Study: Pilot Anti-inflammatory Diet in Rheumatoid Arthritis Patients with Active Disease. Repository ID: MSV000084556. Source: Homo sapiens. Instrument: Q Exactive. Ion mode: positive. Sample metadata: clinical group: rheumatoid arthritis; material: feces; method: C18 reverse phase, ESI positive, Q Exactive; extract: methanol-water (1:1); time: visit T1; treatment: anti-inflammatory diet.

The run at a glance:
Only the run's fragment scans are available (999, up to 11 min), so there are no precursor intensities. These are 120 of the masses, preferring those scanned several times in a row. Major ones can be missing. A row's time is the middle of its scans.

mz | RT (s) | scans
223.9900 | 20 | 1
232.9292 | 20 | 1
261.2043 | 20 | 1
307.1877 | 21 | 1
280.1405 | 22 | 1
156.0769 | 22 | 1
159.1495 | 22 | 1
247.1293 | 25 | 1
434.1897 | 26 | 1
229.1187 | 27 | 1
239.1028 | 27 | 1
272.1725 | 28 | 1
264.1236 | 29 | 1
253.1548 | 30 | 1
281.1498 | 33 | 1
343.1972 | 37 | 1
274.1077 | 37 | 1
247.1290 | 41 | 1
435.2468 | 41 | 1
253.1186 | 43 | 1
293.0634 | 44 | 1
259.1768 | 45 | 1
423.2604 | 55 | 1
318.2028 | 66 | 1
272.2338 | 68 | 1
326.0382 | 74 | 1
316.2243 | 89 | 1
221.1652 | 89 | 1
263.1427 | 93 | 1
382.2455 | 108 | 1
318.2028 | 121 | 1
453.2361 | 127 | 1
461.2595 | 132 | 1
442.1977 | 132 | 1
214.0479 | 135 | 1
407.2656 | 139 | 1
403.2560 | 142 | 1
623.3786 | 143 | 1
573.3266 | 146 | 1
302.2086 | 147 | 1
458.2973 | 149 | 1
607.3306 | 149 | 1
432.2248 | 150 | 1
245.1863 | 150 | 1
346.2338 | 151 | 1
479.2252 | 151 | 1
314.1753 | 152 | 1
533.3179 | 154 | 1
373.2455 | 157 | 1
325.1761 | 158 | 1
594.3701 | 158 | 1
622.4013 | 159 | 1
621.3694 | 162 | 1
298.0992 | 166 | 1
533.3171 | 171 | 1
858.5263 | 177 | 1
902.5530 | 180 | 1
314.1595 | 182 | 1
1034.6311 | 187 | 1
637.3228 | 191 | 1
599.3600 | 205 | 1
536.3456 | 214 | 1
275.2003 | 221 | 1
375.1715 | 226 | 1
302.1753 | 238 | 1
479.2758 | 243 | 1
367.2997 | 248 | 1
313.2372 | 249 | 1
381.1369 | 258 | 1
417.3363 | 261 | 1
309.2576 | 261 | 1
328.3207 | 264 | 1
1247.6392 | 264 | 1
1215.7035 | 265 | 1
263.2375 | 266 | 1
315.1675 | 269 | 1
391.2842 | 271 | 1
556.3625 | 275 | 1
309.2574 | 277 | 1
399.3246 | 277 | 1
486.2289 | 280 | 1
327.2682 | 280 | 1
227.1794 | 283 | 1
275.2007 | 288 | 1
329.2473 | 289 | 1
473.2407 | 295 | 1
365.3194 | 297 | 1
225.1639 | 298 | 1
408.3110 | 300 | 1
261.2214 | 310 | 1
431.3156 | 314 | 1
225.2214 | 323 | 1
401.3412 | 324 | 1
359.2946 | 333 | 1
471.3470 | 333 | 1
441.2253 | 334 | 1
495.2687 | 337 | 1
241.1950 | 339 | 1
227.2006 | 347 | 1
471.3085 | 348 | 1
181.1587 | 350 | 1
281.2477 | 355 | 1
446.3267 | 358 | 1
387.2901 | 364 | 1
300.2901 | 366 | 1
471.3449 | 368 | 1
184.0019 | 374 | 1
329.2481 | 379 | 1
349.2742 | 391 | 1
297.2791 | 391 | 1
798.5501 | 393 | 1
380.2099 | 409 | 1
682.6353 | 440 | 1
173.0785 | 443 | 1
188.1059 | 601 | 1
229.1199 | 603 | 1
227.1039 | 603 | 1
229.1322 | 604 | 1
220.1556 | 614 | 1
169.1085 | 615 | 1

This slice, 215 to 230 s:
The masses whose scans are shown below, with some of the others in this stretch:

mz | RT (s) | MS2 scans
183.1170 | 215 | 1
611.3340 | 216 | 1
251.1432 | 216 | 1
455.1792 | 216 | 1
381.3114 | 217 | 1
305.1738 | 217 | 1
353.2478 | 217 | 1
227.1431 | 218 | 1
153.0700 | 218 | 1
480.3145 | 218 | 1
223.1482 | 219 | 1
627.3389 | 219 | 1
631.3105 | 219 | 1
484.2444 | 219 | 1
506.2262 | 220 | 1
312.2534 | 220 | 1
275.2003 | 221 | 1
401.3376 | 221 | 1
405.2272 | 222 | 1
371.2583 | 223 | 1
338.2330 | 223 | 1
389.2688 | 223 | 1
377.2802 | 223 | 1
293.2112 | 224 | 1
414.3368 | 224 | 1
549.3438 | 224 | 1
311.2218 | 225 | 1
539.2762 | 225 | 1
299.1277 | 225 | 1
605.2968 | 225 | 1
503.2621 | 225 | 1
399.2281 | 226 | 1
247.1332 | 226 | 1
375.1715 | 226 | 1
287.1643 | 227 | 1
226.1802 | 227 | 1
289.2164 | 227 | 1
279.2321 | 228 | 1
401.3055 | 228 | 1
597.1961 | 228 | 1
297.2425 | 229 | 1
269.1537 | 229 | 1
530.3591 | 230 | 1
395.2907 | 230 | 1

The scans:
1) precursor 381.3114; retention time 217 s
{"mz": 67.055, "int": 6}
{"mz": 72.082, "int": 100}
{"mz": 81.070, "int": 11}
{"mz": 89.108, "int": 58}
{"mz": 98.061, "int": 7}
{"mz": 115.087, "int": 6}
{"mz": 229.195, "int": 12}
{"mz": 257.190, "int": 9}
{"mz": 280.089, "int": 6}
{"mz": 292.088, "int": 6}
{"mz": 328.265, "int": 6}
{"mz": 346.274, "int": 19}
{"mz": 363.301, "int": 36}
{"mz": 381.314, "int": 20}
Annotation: C22H41N2O3+; most likely C22H40N2O3 as [M+H]+. No structure assigned.
Ranked candidates for C22H40N2O3 [M+H]+: CCCCCC(O)C=CC1CCC(=O)C1CCCCC(=O)NCCCCN (in silico) 11%; other 89%
Peak assignments: 381.314: C22H41N2O3+ (precursor); 363.301: C22H39N2O2+ (loss of H2O); 346.274: C22H36NO2+ (loss of H2O + NH3); 328.265: C22H34NO+ (loss of 2 H2O + NH3); 115.087: C5H11N2O+; 98.061: C5H8NO+; 89.108: C4H13N2+; 81.070: C6H9+; 72.082: C4H10N+; 67.055: C5H7+

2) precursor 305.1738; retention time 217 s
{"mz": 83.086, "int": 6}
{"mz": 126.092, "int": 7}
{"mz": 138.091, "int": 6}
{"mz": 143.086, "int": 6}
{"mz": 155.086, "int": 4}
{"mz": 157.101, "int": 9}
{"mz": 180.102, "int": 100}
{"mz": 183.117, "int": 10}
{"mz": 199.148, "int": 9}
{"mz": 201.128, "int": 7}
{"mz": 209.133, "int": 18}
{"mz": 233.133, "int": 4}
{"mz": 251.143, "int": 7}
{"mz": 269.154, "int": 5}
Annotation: By mass alone: 157.101 C12H13+, 143.086 C11H11+, 126.092 C7H12NO+, 83.086 C6H11+.

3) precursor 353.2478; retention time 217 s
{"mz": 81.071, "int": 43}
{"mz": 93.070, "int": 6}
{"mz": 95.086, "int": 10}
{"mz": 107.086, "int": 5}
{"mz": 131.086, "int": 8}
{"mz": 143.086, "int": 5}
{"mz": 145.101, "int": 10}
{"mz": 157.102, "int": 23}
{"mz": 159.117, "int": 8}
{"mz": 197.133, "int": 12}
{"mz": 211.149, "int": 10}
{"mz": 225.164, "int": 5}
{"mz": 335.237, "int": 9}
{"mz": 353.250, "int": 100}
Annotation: Tentative composition C24H33O2+.
Peak assignments: 353.250: C24H33O2+ (precursor); 335.237: C24H31O+ (loss of H2O); 225.164: C17H21+; 211.149: C16H19+; 197.133: C15H17+; 159.117: C12H15+; 157.102: C12H13+; 145.101: C11H13+; 143.086: C11H11+; 131.086: C10H11+; 107.086: C8H11+; 95.086: C7H11+; 93.070: C7H9+; 81.071: C6H9+

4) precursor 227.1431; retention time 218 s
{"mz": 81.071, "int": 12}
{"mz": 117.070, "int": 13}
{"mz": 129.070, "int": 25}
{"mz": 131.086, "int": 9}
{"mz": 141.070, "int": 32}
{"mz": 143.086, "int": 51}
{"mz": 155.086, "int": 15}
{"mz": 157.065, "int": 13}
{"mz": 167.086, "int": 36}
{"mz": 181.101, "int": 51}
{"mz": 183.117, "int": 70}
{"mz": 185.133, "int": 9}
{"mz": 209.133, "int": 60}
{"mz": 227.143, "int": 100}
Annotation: Ion formula C16H19O+; adduct and structure open.
Peak assignments: 227.143: C16H19O+ (precursor); 209.133: C16H17+ (loss of H2O); 185.133: C14H17+ (loss of C2H2O); 183.117: C14H15+ (loss of C2H4O); 181.101: C14H13+ (loss of C2H6O); 167.086: C13H11+ (loss of C3H8O); 157.065: C11H9O+ (loss of C5H10); 155.086: C12H11+ (loss of C4H8O); 143.086: C11H11+ (loss of C5H8O); 141.070: C11H9+ (loss of C5H10O); 131.086: C10H11+ (loss of C6H8O); 129.070: C10H9+ (loss of C6H10O); 117.070: C9H9+; 81.071: C6H9+

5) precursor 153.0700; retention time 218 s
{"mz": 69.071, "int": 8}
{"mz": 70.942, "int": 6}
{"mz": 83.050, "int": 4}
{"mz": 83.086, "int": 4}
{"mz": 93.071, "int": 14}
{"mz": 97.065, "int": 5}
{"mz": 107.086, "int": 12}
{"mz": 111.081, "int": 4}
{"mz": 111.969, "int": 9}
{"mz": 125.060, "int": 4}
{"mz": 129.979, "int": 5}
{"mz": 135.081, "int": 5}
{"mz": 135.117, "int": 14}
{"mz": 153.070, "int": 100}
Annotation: Tentative composition C12H9+.

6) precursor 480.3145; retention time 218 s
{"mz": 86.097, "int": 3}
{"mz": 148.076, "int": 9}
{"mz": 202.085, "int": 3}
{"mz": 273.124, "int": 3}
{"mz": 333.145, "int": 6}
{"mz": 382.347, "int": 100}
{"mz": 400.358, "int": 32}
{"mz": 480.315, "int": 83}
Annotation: Candidate ion formulas, none certain: C27H46NO4S+ 0.77. The first would be C27H45NO4S as [M+H]+. Under C27H46NO4S+: assigned ions: 400.358 C27H46NO+, 382.347 C27H44N+, 148.076 C9H10NO+. Precursor loses SO3 to 400.358.

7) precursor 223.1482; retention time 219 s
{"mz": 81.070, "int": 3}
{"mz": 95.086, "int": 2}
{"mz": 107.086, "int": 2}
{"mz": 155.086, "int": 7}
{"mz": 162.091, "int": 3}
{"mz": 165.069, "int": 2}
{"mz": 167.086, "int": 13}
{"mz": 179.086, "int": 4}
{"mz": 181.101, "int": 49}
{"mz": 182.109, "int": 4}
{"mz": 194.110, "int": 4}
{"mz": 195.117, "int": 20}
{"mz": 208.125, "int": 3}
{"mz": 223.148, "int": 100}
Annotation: Ion formula C17H19+; adduct and structure open.
Peak assignments: 223.148: C17H19+ (precursor); 195.117: C15H15+ (loss of C2H4); 181.101: C14H13+ (loss of C3H6); 179.086: C14H11+ (loss of C3H8); 167.086: C13H11+ (loss of C4H8); 165.069: C13H9+ (loss of C4H10); 155.086: C12H11+ (loss of C5H8); 107.086: C8H11+; 95.086: C7H11+; 81.070: C6H9+

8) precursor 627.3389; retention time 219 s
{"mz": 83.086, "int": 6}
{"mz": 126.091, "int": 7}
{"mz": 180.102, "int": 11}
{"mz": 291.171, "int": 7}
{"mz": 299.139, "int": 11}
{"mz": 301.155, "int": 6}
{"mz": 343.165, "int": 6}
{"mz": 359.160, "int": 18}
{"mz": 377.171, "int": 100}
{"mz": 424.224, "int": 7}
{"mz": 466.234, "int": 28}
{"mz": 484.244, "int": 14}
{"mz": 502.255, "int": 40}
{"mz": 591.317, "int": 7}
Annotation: C33H47N4O8+; most likely C33H46N4O8 as [M+H]+. No structure assigned.
Peak assignments: 502.255: C26H36N3O7+; 466.234: C26H32N3O5+; 424.224: C24H30N3O4+; 377.171: C19H25N2O6+; 359.160: C19H23N2O5+; 343.165: C19H23N2O4+; 301.155: C17H21N2O3+; 299.139: C17H19N2O3+; 291.171: C16H23N2O3+; 180.102: C10H14NO2+; 126.091: C7H12NO+; 83.086: C6H11+

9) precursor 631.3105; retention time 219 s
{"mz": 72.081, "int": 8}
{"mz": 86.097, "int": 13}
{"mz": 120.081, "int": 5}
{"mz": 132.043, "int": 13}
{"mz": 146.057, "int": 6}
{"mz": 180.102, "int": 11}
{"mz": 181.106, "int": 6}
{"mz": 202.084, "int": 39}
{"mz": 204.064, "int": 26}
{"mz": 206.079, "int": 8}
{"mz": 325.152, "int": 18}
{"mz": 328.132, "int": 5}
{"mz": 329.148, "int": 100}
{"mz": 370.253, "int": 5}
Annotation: Tentative composition C33H44N4NaO7+.
Ranked candidates for C33H44N4O7 [M+Na]+: CCC1=C(C)C(Cc2[nH]c(Cc3[nH]c(CC4NC(=O)C(C)=C4CCO)c(C)c3CCC(=O)O)c(CCC(=O)O)c2C)NC1=O 25%; other 75%
Peak assignments: 370.253: C25H33NNa+; 329.148: C16H22N2NaO4+; 328.132: C20H19NNaO2+; 325.152: C14H21N4O5+; 206.079: C9H13NNaO3+; 204.064: C9H11NNaO3+; 202.084: C10H13NNaO2+; 181.106: C6H14N4NaO+; 180.102: C10H14NO2+; 146.057: C4H8N3O3+; 132.043: C6H7NNaO+; 120.081: C8H10N+; 86.097: C5H12N+; 72.081: C4H10N+

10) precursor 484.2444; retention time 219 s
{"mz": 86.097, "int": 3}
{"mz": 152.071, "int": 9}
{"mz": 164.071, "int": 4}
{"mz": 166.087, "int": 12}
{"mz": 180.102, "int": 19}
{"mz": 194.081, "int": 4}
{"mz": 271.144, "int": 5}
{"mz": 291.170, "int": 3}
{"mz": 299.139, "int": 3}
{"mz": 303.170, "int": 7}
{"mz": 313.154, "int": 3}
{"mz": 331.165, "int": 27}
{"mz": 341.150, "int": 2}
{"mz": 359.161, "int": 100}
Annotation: C26H34N3O6+; most likely C26H33N3O6 as [M+H]+. No structure assigned. Class: Tetrapyrroles and derivatives.
Peak assignments: 359.161: C19H23N2O5+; 331.165: C18H23N2O4+; 303.170: C17H23N2O3+; 180.102: C10H14NO2+; 166.087: C9H12NO2+; 164.071: C9H10NO2+; 152.071: C8H10NO2+

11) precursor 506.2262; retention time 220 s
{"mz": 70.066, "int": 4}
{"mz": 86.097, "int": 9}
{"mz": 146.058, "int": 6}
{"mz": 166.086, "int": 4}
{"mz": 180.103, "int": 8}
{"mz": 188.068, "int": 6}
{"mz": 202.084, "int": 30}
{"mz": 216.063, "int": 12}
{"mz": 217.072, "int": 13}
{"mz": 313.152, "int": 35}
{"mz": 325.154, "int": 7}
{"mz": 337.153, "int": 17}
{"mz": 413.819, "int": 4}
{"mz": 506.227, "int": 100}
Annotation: Elutes with scan 10, and together they fit one molecule, C26H33N3O6, as [M+H]+ there and [M+Na]+ here. The ion is then C26H33N3NaO6+.
Peak assignments: 506.227: C26H33N3NaO6+ (precursor); 337.153: C18H22N2NaO3+; 325.154: C17H22N2NaO3+; 313.152: C16H22N2NaO3+; 217.072: C9H13O6+; 216.063: C10H11NNaO3+; 202.084: C10H13NNaO2+; 180.103: C10H14NO2+; 166.086: C9H12NO2+; 146.058: C7H9NNaO+; 86.097: C5H12N+; 70.066: C4H8N+

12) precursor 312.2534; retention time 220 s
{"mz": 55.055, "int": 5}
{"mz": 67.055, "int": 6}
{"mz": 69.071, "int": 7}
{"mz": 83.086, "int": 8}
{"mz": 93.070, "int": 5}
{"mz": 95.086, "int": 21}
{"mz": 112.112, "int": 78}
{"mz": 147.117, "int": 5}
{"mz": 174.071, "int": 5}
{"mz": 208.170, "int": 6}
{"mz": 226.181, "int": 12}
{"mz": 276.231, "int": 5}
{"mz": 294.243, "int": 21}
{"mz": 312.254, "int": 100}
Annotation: Ion formula C18H34NO3+; adduct and structure open.
Peak assignments: 312.254: C18H34NO3+ (precursor); 294.243: C18H32NO2+ (loss of H2O); 226.181: C13H24NO2+ (loss of C5H10O); 208.170: C13H22NO+; 147.117: C11H15+; 112.112: C7H14N+; 95.086: C7H11+; 93.070: C7H9+; 83.086: C6H11+; 69.071: C5H9+; 67.055: C5H7+; 55.055: C4H7+

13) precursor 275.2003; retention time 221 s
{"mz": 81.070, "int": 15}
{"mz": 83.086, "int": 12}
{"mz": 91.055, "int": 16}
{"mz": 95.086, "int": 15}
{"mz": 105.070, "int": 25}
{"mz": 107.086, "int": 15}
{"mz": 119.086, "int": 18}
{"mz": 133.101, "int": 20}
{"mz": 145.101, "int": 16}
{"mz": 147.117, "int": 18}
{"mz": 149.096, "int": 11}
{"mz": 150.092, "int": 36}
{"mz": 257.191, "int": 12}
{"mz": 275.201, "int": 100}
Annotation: Precursor loses H2O to 257.191. By mass alone: 149.096 C10H13O+, 147.117 C11H15+, 145.101 C11H13+, 133.101 C10H13+, 119.086 C9H11+, 107.086 C8H11+, 105.070 C8H9+, 95.086 C7H11+, 91.055 C7H7+, 83.086 C6H11+, 81.070 C6H9+.

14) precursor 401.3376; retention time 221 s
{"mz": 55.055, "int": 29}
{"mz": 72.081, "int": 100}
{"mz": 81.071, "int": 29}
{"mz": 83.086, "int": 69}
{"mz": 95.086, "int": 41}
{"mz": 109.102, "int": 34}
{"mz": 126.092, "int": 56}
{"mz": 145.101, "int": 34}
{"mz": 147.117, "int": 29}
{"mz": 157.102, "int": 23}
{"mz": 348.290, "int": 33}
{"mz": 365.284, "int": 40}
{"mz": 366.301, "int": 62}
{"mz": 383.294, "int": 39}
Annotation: Candidate ion formulas, none certain: C22H45N2O4+ 0.49. Precursor loses H2O + NH3 to 366.301. By mass alone: 157.102 C12H13+, 145.101 C11H13+, 126.092 C7H12NO+, 109.102 C8H13+, 95.086 C7H11+, 83.086 C6H11+, 81.071 C6H9+, 72.081 C4H10N+.

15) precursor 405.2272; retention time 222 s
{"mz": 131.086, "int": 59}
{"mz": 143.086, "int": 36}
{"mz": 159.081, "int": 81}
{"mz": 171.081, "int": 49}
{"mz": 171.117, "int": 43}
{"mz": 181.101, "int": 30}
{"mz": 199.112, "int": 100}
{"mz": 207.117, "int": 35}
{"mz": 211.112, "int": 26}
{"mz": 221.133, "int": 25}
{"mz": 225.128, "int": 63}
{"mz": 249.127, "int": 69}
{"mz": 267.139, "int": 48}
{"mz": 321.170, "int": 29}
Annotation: C23H33O6+; most likely C23H32O6 as [M+H]+. No structure assigned.
Ranked candidates: CCC(C)C(=O)OC1CC(=O)C=C2C=CC(C)C(CCC3CC(O)CC(=O)O3)C21 as [M+H]+ (in silico) 11%; CCC(C)C(=O)OC1CC=CC2=CC(=O)C(C)C(CCC(O)CC(O)CC(=O)O)C21 as [M+H-H2O]+ 10%; CCC(C)C(=O)OC1CCC=C2C=CC(C)C(C=CC(=O)CC(O)CC(=O)O)C21 as [M+H]+ 10%; CCC(C)C(=O)OC1CC(=O)C=C2C=CC(C)C(CCC(O)CC(O)CC(=O)O)C21 as [M+H-H2O]+ 5%; CCC(C)C(=O)OC1CC=CC2=CC(=O)C(C)C(CCC3CC(O)CC(=O)O3)C21 as [M+H]+ (in silico) 3%; other 61%
Peak assignments: 321.170: C18H25O5+ (loss of C5H8O); 225.128: C16H17O+; 221.133: C17H17+; 211.112: C15H15O+; 207.117: C16H15+; 199.112: C14H15O+; 181.101: C14H13+; 171.117: C13H15+; 171.081: C12H11O+; 159.081: C11H11O+; 143.086: C11H11+; 131.086: C10H11+

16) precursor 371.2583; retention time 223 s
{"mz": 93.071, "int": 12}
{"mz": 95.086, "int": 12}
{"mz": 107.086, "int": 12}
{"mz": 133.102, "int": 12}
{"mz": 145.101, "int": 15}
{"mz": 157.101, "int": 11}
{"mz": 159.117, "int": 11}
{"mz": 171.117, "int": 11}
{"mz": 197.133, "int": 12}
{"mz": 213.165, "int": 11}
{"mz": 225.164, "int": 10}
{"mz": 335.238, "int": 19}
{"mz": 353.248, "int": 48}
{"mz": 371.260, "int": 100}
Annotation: Ion formula C24H35O3+; adduct and structure open. Class: Steroids and steroid derivatives.
Peak assignments: 371.260: C24H35O3+ (precursor); 353.248: C24H33O2+ (loss of H2O); 335.238: C24H31O+ (loss of 2 H2O); 225.164: C17H21+; 213.165: C16H21+; 197.133: C15H17+; 171.117: C13H15+; 159.117: C12H15+; 157.101: C12H13+; 145.101: C11H13+; 133.102: C10H13+; 107.086: C8H11+; 95.086: C7H11+; 93.071: C7H9+

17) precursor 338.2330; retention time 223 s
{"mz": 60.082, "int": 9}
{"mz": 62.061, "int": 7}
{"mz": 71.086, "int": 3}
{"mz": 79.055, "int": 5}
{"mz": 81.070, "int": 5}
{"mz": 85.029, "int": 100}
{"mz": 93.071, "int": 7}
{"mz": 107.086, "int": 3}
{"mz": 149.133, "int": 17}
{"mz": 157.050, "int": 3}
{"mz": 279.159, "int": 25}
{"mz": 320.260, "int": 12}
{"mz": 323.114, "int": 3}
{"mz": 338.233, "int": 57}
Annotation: CAR 12:3, C19H31NO4, [M+H]+; acylcarnitine by its class-specific fragments.
Peak assignments: 338.233: C19H32NO4+ (precursor); 279.159: C16H23O4+ (loss of C3H9N); 149.133: C11H17+; 93.071: C7H9+; 85.029: C4H5O2+; 81.070: C6H9+; 79.055: C6H7+; 62.061: C2H8NO+; 60.082: C3H10N+

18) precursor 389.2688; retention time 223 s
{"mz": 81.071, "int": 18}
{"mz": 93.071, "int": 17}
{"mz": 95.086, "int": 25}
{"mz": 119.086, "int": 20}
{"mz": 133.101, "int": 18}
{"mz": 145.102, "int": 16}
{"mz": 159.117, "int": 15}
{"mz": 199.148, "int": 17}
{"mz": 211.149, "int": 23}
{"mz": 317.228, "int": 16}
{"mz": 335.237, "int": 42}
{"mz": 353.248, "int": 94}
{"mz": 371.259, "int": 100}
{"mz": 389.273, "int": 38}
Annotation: Ion formula C24H37O4+; adduct and structure open. Class: Steroids and steroid derivatives.
Peak assignments: 389.273: C24H37O4+ (precursor); 371.259: C24H35O3+ (loss of H2O); 353.248: C24H33O2+ (loss of 2 H2O); 335.237: C24H31O+ (loss of 3 H2O); 317.228: C24H29+; 211.149: C16H19+; 199.148: C15H19+; 159.117: C12H15+; 145.102: C11H13+; 133.101: C10H13+; 119.086: C9H11+; 95.086: C7H11+; 93.071: C7H9+; 81.071: C6H9+

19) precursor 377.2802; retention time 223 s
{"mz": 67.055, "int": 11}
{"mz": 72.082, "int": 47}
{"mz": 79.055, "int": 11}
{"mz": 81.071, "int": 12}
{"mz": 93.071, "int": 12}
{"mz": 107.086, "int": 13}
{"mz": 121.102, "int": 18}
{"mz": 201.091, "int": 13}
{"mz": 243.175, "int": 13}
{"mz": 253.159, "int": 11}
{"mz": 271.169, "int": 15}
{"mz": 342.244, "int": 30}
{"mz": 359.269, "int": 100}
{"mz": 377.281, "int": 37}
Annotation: C22H37N2O3+; most likely C22H36N2O3 as [M+H]+. No structure assigned.
Peak assignments: 377.281: C22H37N2O3+ (precursor); 359.269: C22H35N2O2+ (loss of H2O); 342.244: C22H32NO2+ (loss of H2O + NH3); 243.175: C17H23O+; 201.091: C13H13O2+; 121.102: C9H13+; 107.086: C8H11+; 93.071: C7H9+; 81.071: C6H9+; 79.055: C6H7+; 72.082: C4H10N+; 67.055: C5H7+

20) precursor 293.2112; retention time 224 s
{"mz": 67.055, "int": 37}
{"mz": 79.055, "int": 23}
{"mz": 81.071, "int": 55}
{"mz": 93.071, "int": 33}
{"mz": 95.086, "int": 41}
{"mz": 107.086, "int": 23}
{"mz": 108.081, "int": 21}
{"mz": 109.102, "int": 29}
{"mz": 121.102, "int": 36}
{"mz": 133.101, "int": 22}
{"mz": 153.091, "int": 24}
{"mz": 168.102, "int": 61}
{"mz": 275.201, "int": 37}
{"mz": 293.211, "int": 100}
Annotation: Ion formula C18H29O3+; adduct and structure open.
Peak assignments: 293.211: C18H29O3+ (precursor); 275.201: C18H27O2+ (loss of H2O); 153.091: C9H13O2+; 133.101: C10H13+; 121.102: C9H13+; 109.102: C8H13+; 107.086: C8H11+; 95.086: C7H11+; 93.071: C7H9+; 81.071: C6H9+; 79.055: C6H7+; 67.055: C5H7+

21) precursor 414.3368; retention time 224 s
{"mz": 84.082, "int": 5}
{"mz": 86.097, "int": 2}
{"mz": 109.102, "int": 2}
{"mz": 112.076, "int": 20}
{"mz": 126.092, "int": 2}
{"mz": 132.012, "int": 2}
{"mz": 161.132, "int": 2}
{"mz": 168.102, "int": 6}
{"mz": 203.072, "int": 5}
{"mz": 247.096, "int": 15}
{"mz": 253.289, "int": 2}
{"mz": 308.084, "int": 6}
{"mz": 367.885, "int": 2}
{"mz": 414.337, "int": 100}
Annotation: Tentative composition C27H44NO2+.
Ranked candidates for C27H43NO2 [M+H]+: CC(C)CCCC(C)C1CCC2C3CC(=O)C4=CC(=NO)CCC4(C)C3CCC12C 29%; CC(C)CCCC(C)C1CCC2C3CC(=O)C4=CNC(=O)CCC4(C)C3CCC12C 12%; CC(CN1CCCC(=O)C1)C1CCC2C3CC=C4CC(O)CCC4(C)C3CCC12C 6%; CC(CC1CCN(C)C1=O)C1CCC2C3CC=C4CC(O)CCC4(C)C3CCC12C 4%; other 49%
Peak assignments: 414.337: C27H44NO2+ (precursor); 168.102: C9H14NO2+; 161.132: C12H17+; 126.092: C7H12NO+; 112.076: C6H10NO+; 109.102: C8H13+; 86.097: C5H12N+; 84.082: C5H10N+

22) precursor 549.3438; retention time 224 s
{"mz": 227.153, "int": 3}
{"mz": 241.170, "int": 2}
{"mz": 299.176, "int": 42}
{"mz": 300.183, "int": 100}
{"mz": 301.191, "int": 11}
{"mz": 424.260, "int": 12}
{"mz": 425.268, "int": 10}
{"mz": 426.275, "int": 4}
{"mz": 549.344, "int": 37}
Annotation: Tentative composition C32H45N4O4+. This scan alone may not settle the call.
Peak assignments: 549.344: C32H45N4O4+ (precursor); 424.260: C25H34N3O3+; 301.191: C18H25N2O2+; 300.183: C18H24N2O2+•; 299.176: C18H23N2O2+

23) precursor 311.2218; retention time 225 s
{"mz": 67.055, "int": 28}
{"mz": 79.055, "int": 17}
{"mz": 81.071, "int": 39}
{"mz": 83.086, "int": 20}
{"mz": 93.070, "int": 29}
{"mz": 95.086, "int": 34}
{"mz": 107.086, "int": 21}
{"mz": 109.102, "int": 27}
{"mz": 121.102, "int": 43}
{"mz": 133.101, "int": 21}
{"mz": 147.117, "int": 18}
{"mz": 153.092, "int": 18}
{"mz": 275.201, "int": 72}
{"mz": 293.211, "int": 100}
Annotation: Ion formula C18H31O4+; adduct and structure open. Class: Fatty Acyls.
Peak assignments: 293.211: C18H29O3+ (loss of H2O); 275.201: C18H27O2+ (loss of 2 H2O); 153.092: C9H13O2+; 147.117: C11H15+; 133.101: C10H13+; 121.102: C9H13+; 109.102: C8H13+; 107.086: C8H11+; 95.086: C7H11+; 93.070: C7H9+; 83.086: C6H11+; 81.071: C6H9+; 79.055: C6H7+; 67.055: C5H7+

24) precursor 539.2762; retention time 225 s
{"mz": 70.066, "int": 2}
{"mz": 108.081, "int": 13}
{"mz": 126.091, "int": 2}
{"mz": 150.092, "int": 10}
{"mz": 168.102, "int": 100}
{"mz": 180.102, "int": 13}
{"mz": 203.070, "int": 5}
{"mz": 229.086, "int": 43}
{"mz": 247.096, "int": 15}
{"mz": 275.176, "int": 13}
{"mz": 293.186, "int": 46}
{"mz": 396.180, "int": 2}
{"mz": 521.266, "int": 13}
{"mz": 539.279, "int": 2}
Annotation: Precursor loses H2O to 521.266. By mass alone: 150.092 C9H12NO+, 108.081 C7H10N+.

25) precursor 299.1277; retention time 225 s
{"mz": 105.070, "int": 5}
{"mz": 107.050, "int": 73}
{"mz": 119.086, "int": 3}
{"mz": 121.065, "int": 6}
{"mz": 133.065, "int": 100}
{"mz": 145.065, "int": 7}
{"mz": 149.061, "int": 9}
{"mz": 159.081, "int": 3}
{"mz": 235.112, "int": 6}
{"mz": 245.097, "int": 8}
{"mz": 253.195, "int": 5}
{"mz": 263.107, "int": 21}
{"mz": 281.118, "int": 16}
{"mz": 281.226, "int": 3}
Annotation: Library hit: Enterolactone; C18H18O4; [M+H]+; O=C1OCC(Cc2cccc(O)c2)C1Cc1cccc(O)c1.
Peak assignments: 281.118: C18H17O3+ (loss of H2O); 263.107: C18H15O2+ (loss of 2 H2O); 245.097: C18H13O+ (loss of 3 H2O); 235.112: C17H15O+ (loss of CH2O2 + H2O); 159.081: C11H11O+; 149.061: C9H9O2+; 145.065: C10H9O+; 133.065: C9H9O+; 121.065: C8H9O+; 107.050: C7H7O+ from *Cc1cccc(O)c1; 105.070: C8H9+

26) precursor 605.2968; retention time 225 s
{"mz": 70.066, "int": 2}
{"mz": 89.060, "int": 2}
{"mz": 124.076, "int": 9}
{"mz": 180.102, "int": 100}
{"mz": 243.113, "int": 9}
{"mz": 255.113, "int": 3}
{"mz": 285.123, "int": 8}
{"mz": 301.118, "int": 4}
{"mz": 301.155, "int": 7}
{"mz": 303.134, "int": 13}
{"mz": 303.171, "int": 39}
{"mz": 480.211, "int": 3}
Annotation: Ion formula C33H41N4O7+; adduct and structure open. Class: Tetrapyrroles and derivatives.
Peak assignments: 303.171: C17H23N2O3+; 303.134: C16H19N2O4+; 301.155: C17H21N2O3+; 243.113: C14H15N2O2+; 180.102: C10H14NO2+; 124.076: C7H10NO+

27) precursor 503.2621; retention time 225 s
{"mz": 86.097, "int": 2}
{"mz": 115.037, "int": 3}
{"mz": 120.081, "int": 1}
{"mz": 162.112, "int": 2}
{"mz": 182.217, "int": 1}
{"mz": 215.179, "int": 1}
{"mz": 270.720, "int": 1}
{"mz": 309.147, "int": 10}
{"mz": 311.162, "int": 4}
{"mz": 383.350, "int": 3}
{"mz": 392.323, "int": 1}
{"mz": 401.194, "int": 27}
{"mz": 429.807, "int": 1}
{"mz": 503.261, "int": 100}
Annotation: Tentative composition C26H40NaO8+.
Peak assignments: 503.261: C26H40NaO8+ (precursor); 401.194: C21H30NaO6+; 311.162: C18H24NaO3+; 309.147: C18H22NaO3+; 115.037: C3H8NaO3+

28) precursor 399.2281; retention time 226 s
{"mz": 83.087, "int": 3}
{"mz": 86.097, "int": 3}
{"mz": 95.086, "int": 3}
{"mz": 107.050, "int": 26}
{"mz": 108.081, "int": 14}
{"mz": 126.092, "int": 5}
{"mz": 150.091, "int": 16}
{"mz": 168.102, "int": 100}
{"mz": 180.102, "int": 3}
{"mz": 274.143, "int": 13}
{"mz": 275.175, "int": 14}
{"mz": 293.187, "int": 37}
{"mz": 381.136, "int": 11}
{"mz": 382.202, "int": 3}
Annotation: C23H31N2O4+; most likely C23H30N2O4 as [M+H]+. No structure assigned.
Peak assignments: 293.187: C16H25N2O3+; 168.102: C9H14NO2+; 150.091: C9H12NO+; 126.092: C7H12NO+; 108.081: C7H10N+; 107.050: C7H7O+

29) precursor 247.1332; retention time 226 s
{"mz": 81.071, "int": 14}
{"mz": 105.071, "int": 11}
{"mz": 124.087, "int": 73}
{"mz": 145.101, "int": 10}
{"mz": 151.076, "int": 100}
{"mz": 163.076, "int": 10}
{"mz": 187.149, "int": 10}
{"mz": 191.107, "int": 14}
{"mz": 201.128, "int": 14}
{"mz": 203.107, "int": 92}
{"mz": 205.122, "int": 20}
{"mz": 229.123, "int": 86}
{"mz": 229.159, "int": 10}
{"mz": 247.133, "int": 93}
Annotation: Ion formula C15H19O3+; adduct and structure open. Class: Benzopyrans.
Peak assignments: 247.133: C15H19O3+ (precursor); 229.123: C15H17O2+ (loss of H2O); 205.122: C13H17O2+ (loss of C2H2O); 203.107: C13H15O2+ (loss of C2H4O); 201.128: C14H17O+ (loss of CH2O2); 191.107: C12H15O2+ (loss of C3H4O); 163.076: C10H11O2+ (loss of C5H8O); 151.076: C9H11O2+ (loss of C6H8O); 145.101: C11H13+; 105.071: C8H9+; 81.071: C6H9+

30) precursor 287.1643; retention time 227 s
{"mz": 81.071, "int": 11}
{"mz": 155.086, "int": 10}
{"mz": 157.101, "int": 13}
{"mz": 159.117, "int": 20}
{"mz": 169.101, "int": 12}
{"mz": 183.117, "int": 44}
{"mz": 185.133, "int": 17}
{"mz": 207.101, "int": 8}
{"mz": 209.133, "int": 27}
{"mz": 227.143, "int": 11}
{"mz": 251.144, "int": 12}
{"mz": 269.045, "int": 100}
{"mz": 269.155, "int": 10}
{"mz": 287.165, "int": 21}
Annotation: Ion formula C18H23O3+; adduct and structure open.
Peak assignments: 287.165: C18H23O3+ (precursor); 269.155: C18H21O2+ (loss of H2O); 251.144: C18H19O+ (loss of 2 H2O); 227.143: C16H19O+ (loss of C2H4O2); 209.133: C16H17+ (loss of C2H6O3); 207.101: C12H15O3+ (loss of C6H8); 185.133: C14H17+; 183.117: C14H15+; 169.101: C13H13+; 159.117: C12H15+; 157.101: C12H13+; 155.086: C12H11+; 81.071: C6H9+

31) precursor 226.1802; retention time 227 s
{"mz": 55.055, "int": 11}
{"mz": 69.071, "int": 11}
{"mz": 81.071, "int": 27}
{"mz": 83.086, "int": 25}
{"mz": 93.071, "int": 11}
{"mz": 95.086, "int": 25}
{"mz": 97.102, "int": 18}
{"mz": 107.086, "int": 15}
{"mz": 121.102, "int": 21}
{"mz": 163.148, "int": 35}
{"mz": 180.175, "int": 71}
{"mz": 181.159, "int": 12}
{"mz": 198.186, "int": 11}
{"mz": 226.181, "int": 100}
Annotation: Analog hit: FA 13:1;O2 | [M+H-H2O]+ | delta -0.9840 | +HN -O. Ion formula C13H24NO2+. Reads as O replaced by NH (such as acid to amide). Treat the relationship as a lead only.
Peak assignments: 226.181: C13H24NO2+ (precursor); 181.159: C12H21O+ (loss of CH3NO); 180.175: C12H22N+ (loss of CH2O2); 163.148: C12H19+ (loss of CH5NO2); 121.102: C9H13+; 107.086: C8H11+; 97.102: C7H13+; 95.086: C7H11+; 93.071: C7H9+; 83.086: C6H11+; 81.071: C6H9+; 69.071: C5H9+; 55.055: C4H7+

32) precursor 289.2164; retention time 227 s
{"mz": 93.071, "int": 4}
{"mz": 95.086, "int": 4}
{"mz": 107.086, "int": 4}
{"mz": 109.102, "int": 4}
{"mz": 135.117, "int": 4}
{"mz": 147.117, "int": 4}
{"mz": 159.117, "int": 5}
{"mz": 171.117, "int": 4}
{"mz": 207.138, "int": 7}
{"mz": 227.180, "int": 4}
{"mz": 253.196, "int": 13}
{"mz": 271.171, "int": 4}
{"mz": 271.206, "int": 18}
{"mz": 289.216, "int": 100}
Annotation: C19H29O2+; most likely C19H28O2 as [M+H]+. No structure assigned. Class: Steroids and steroid derivatives.
Peak assignments: 289.216: C19H29O2+ (precursor); 271.206: C19H27O+ (loss of H2O); 253.196: C19H25+ (loss of 2 H2O); 227.180: C17H23+ (loss of C2H6O2); 207.138: C13H19O2+ (loss of C6H10); 171.117: C13H15+; 159.117: C12H15+; 147.117: C11H15+; 135.117: C10H15+; 109.102: C8H13+; 107.086: C8H11+; 95.086: C7H11+; 93.071: C7H9+

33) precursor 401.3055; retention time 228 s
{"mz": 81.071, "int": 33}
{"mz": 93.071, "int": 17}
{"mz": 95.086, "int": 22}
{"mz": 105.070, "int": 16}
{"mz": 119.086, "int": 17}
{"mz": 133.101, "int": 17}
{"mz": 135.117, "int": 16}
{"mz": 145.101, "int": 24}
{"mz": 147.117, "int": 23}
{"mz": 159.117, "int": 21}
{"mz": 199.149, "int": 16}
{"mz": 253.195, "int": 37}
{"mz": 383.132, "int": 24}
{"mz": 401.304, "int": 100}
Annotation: Ion formula C26H41O3+; adduct and structure open. Class: Steroids and steroid derivatives.
Peak assignments: 401.304: C26H41O3+ (precursor); 253.195: C19H25+; 199.149: C15H19+; 159.117: C12H15+; 147.117: C11H15+; 145.101: C11H13+; 135.117: C10H15+; 133.101: C10H13+; 119.086: C9H11+; 105.070: C8H9+; 95.086: C7H11+; 93.071: C7H9+; 81.071: C6H9+

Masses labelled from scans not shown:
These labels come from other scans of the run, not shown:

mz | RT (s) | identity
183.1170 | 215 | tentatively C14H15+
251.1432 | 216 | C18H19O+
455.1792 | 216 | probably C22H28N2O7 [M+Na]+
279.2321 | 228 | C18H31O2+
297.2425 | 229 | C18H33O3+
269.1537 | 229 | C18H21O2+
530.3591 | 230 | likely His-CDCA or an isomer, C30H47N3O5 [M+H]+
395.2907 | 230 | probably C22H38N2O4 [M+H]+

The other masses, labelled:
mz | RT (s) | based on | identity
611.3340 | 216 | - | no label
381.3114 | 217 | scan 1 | probably C22H40N2O3 [M+H]+
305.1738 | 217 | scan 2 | no label
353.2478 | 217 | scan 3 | tentatively C24H33O2+
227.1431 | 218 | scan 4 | C16H19O+
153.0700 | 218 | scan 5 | tentatively C12H9+
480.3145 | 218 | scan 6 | no label
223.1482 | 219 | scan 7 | C17H19+
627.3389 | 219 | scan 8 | probably C33H46N4O8 [M+H]+
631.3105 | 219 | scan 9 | tentatively C33H44N4NaO7+
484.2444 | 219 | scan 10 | probably C26H33N3O6 [M+H]+
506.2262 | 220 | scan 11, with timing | probably [M+Na]+ of the molecule that gives 484.2444 (C26H33N3O6)
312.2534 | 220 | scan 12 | C18H34NO3+
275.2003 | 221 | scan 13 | no label
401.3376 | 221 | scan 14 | no label
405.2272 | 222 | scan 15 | probably C23H32O6 [M+H]+
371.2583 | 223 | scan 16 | C24H35O3+
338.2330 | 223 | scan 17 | CAR 12:3, C19H31NO4 [M+H]+
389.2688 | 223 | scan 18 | C24H37O4+
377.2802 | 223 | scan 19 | probably C22H36N2O3 [M+H]+
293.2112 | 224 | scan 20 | C18H29O3+
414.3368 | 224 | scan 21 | tentatively C27H44NO2+
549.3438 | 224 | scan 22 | tentatively C32H45N4O4+
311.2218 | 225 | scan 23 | C18H31O4+
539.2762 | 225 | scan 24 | no label
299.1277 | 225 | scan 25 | putatively Enterolactone, C18H18O4 [M+H]+
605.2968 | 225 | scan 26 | C33H41N4O7+
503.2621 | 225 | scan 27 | tentatively C26H40NaO8+
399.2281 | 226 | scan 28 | probably C23H30N2O4 [M+H]+
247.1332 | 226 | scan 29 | C15H19O3+
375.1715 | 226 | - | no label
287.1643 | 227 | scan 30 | C18H23O3+
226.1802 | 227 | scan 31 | C13H24NO2+
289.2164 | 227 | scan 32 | probably C19H28O2 [M+H]+
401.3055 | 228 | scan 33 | C26H41O3+
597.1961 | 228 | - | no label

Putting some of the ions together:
- At 219 s, 2 masses probably come from one molecule, C26H33N3O6: 484.2444 [M+H]+ and 506.2262 [M+Na]+.